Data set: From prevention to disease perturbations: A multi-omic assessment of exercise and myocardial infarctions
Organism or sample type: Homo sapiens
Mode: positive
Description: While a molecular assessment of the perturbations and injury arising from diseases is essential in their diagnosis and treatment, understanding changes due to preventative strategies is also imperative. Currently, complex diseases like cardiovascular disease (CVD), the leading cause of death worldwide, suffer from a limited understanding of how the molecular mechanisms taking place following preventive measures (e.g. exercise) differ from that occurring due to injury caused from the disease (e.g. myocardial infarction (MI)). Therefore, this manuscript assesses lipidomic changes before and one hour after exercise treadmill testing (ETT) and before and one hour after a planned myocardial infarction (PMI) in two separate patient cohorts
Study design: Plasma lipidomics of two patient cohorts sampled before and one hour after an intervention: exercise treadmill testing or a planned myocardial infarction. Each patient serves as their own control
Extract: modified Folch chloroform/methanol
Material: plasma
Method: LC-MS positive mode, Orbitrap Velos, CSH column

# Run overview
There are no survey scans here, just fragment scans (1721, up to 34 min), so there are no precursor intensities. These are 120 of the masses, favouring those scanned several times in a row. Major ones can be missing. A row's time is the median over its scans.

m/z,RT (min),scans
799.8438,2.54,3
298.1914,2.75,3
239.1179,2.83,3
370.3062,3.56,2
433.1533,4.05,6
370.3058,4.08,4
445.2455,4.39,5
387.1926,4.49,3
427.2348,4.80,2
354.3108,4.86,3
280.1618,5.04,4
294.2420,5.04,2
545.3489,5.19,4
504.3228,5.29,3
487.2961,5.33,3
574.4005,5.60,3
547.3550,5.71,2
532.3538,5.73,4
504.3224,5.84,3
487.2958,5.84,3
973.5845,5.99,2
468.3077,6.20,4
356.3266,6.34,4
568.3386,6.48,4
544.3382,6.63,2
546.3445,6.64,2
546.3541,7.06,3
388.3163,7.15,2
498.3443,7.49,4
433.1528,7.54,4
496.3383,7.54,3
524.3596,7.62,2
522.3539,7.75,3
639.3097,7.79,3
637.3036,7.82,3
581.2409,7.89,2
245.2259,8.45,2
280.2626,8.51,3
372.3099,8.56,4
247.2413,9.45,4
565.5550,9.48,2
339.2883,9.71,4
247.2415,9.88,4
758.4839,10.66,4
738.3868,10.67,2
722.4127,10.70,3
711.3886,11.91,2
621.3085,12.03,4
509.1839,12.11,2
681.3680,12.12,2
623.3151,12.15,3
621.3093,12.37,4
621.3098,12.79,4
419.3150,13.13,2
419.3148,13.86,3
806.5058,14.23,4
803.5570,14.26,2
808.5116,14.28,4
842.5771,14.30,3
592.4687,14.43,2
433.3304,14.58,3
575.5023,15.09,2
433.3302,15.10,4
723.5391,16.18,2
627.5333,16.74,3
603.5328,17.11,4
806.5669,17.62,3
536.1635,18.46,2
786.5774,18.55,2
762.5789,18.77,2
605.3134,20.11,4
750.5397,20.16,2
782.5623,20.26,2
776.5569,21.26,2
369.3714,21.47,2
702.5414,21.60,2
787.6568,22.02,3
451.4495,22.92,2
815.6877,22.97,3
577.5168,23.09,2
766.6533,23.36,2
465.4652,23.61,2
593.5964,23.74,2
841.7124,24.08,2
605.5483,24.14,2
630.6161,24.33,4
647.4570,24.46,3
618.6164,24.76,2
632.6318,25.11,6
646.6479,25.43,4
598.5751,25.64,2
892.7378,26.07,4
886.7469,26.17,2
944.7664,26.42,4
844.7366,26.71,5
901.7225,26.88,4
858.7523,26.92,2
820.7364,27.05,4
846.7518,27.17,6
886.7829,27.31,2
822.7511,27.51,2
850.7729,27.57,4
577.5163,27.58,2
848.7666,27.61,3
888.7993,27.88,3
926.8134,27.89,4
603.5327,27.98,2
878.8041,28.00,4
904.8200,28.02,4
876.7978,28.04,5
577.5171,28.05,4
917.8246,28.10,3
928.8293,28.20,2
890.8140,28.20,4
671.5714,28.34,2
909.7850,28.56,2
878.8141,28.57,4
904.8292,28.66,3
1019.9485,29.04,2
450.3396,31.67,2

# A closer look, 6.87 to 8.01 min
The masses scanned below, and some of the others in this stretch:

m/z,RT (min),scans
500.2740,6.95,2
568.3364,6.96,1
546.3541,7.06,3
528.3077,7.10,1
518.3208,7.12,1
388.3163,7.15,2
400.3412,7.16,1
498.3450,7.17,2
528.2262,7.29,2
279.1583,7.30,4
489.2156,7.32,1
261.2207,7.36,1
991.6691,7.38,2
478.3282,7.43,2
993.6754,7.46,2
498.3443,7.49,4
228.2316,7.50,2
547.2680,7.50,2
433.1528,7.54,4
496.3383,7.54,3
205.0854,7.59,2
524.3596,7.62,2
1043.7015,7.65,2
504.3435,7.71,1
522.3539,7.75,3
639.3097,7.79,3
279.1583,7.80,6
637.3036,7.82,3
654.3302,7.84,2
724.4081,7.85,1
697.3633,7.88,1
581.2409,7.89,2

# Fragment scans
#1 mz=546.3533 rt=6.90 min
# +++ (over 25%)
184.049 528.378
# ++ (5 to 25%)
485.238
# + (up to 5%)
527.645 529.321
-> Tentative composition C28H53NO7P+. This scan alone may not settle the call.

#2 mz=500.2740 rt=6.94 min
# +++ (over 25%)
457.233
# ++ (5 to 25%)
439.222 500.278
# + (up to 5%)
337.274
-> A weak lead: LPE 18:2, C23H44NO7P, [M+Na]+.
Peak assignments: 337.274 C21H37O3+; 439.222 C21H37NaO6P+ (C2H7NO lost); 457.233 C21H39NaO7P+ (C2H5N lost); 500.278 precursor

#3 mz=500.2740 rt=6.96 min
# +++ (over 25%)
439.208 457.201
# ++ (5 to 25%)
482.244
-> Ion formula C23H44NNaO7P+; adduct and structure open. This scan alone may not settle the call.

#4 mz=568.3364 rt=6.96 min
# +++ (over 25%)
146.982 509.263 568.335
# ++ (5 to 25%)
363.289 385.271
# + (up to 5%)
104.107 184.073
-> Lipid LPC 20:3 (C28H52NO7P, [M+Na]+); chains and positions are not fixed.
Peak assignments: 146.982 C2H5NaO4P+; 363.289 C23H39O3+; 509.263 C25H43NaO7P+ (C3H9N lost); 568.335 precursor

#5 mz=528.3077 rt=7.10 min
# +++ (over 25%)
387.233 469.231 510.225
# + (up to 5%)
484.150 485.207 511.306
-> Ion formula C27H47NO7P+; adduct and structure open. This scan alone may not settle the call.

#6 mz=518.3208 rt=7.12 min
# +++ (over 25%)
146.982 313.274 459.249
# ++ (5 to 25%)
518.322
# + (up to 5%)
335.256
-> A weak lead: LPC 16:0, C24H50NO7P, [M+Na]+.
Peak assignments: 146.982 C2H5NaO4P+; 313.274 C19H37O3+; 459.249 C21H41NaO7P+ (C3H9N lost); 518.322 precursor

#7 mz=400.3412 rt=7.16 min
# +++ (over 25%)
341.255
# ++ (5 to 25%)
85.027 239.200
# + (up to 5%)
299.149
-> Ion formula C23H46NO4+; adduct and structure open.

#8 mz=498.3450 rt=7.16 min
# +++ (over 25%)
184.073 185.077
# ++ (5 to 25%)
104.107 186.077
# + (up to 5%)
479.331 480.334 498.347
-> Tentative composition C24H51NO7P+. What was isolated is the M+2 isotope of that ion.

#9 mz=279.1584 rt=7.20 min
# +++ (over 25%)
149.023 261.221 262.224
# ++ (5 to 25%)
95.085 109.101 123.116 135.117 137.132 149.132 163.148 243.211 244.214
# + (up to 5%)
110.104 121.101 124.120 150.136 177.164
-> Ion C16H23O4+, likely [M+H]+ of C16H22O4; structure open.

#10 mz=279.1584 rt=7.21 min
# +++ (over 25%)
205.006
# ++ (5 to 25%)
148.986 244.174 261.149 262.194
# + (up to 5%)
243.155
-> Ion formula C16H23O4+; adduct and structure open. This scan alone may not settle the call. Some main peaks are unassigned, so the spectrum may be mixed.

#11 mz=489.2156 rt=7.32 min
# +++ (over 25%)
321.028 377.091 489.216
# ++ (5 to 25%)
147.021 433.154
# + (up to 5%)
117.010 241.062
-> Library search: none. Candidate ion formulas, none certain: C23H39O7P2+, score 0.40. Precursor loses C4H8 to 433.154.

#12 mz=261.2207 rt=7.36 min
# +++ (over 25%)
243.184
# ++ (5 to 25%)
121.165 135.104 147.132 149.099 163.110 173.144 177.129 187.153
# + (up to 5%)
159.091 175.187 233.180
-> Tentative composition C18H29O+. Another ion of the same compound would help confirm this. Some main peaks are unassigned, so the spectrum may be mixed.

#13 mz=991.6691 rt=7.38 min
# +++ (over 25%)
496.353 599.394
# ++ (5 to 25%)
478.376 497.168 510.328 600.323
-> Ion formula C48H101N2O14P2+; adduct and structure open. This scan alone may not settle the call.
Peak assignments: 496.353 C28H51NO4P+

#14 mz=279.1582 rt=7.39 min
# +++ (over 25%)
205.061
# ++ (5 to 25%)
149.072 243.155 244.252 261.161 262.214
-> Ion formula C16H23O4+; adduct and structure open. This scan alone may not settle the call. Some main peaks are unassigned, so the spectrum may be mixed.

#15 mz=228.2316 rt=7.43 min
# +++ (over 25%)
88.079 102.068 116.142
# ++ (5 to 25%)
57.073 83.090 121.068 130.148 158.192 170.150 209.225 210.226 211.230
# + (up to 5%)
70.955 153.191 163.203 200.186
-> Tentative composition C14H30NO+. Some main peaks are unassigned, so the spectrum may be mixed.

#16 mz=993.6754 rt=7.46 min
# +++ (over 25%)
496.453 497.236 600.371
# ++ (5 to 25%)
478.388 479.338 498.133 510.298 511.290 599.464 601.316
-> Tentative composition C48H101N2O14P2+. What was isolated is the M+2 isotope of that ion.

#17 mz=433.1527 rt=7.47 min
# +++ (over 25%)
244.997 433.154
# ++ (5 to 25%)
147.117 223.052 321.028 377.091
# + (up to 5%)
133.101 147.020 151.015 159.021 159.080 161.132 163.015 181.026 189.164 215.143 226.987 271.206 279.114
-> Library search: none. Candidate ion formulas, none certain: C19H31O7P2+, score 0.28. Precursor loses C4H8 to 377.091. Small ions: 161.132 C12H17+, 147.117 C11H15+.

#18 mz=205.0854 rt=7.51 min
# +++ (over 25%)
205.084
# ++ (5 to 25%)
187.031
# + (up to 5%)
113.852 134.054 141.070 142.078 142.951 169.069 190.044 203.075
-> Tentative composition C12H13O3+.

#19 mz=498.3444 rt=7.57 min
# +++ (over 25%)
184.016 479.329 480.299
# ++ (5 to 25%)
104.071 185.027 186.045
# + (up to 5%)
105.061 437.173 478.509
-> Tentative composition C24H51NO7P+. What was isolated is the M+2 isotope of that ion.

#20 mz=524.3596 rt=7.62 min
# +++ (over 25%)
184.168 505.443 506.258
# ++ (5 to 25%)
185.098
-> Tentative composition C26H53NO7P+. What was isolated is the M+2 isotope of that ion.

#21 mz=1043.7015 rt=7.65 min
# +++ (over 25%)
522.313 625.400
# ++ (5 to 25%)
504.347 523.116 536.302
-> Ion formula C52H105N2O14P2+; adduct and structure open. This scan alone may not settle the call. Some main peaks are unassigned, so the spectrum may be mixed.

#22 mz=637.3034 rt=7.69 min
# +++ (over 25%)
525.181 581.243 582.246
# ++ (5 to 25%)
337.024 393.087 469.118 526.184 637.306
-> Tentative composition C33H51O8P2+.
Chance of each structure for C33H50O8P2 [M+H]+: CC(C)(C)c1ccc(OP2(=O)OCC3(CO2)COP(=O)(Oc2ccc(C(C)(C)C)cc2C(C)(C)C)OC3)c(C(C)(C)C)c1 (47%); something else (53%)
Peak assignments: 337.024 C11H15O8P2+; 393.087 C15H23O8P2+; 469.118 C21H27O8P2+; 525.181 C25H35O8P2+; 581.243 C29H43O8P2+ (C4H8 lost); 637.306 precursor

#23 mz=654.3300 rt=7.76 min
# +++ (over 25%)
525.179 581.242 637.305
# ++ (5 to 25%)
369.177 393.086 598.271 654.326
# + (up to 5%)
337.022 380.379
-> Tentative composition C33H54NO8P2+.
Chance of each structure for C33H50O8P2 [M+NH4]+: CC(C)(C)c1ccc(OP2(=O)OCC3(CO2)COP(=O)(Oc2ccc(C(C)(C)C)cc2C(C)(C)C)OC3)c(C(C)(C)C)c1 (33%); something else (67%)
Peak assignments: 393.086 C15H23O8P2+; 525.179 C25H35O8P2+; 581.242 C29H43O8P2+ (C4H11N lost); 598.271 C29H46NO8P2+ (C4H8 lost); 637.305 C33H51O8P2+ (NH3 lost); 654.326 precursor

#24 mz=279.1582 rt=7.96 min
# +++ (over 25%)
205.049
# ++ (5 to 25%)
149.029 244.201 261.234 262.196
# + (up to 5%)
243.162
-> Tentative composition C16H23O4+. This scan alone may not settle the call. Some main peaks are unassigned, so the spectrum may be mixed.

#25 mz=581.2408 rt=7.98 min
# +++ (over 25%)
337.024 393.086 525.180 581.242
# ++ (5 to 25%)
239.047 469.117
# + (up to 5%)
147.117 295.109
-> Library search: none. Candidate ion formulas, none certain: C23H42NaO15+, score 0.11. Precursor loses C4H8 to 525.180. Small ions: 147.117 C11H15+.

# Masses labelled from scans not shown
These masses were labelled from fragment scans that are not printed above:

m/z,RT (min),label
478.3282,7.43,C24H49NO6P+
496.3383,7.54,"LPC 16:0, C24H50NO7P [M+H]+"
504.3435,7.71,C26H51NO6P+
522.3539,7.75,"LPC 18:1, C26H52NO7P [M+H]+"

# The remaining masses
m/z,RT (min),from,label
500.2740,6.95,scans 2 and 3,"tentatively LPE 18:2, C23H44NO7P [M+Na]+"
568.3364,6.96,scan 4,"LPC 20:3, C28H52NO7P [M+Na]+"
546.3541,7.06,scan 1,tentatively C28H53NO7P+
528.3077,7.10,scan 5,probably C27H47NO7P+
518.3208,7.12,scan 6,"tentatively LPC 16:0, C24H50NO7P [M+Na]+"
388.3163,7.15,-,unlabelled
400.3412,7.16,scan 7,probably C23H46NO4+
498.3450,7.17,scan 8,perhaps an isotope peak of C24H51NO7P+
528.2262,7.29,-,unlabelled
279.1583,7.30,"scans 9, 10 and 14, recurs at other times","probably C16H22O4 [M+H]+ (perhaps background, or a peak's tail)"
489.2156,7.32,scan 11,unlabelled
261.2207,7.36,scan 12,tentatively C18H29O+ (the spectrum may be mixed)
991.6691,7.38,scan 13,probably C48H101N2O14P2+
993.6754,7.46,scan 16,perhaps an isotope peak of C48H101N2O14P2+
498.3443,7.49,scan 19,perhaps an isotope peak of C24H51NO7P+
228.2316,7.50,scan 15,tentatively C14H30NO+ (the spectrum may be mixed)
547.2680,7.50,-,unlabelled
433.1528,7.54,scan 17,unlabelled
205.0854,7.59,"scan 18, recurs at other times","tentatively C12H13O3+ (perhaps background, or a peak's tail)"
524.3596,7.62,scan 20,perhaps an isotope peak of C26H53NO7P+
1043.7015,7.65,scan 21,probably C52H105N2O14P2+ (the spectrum may be mixed)
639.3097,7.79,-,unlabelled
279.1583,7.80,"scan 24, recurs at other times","tentatively C16H23O4+ (the spectrum may be mixed) (perhaps background, or a peak's tail)"
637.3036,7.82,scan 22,tentatively C33H51O8P2+
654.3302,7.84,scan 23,tentatively C33H54NO8P2+
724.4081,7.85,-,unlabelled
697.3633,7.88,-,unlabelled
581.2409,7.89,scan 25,unlabelled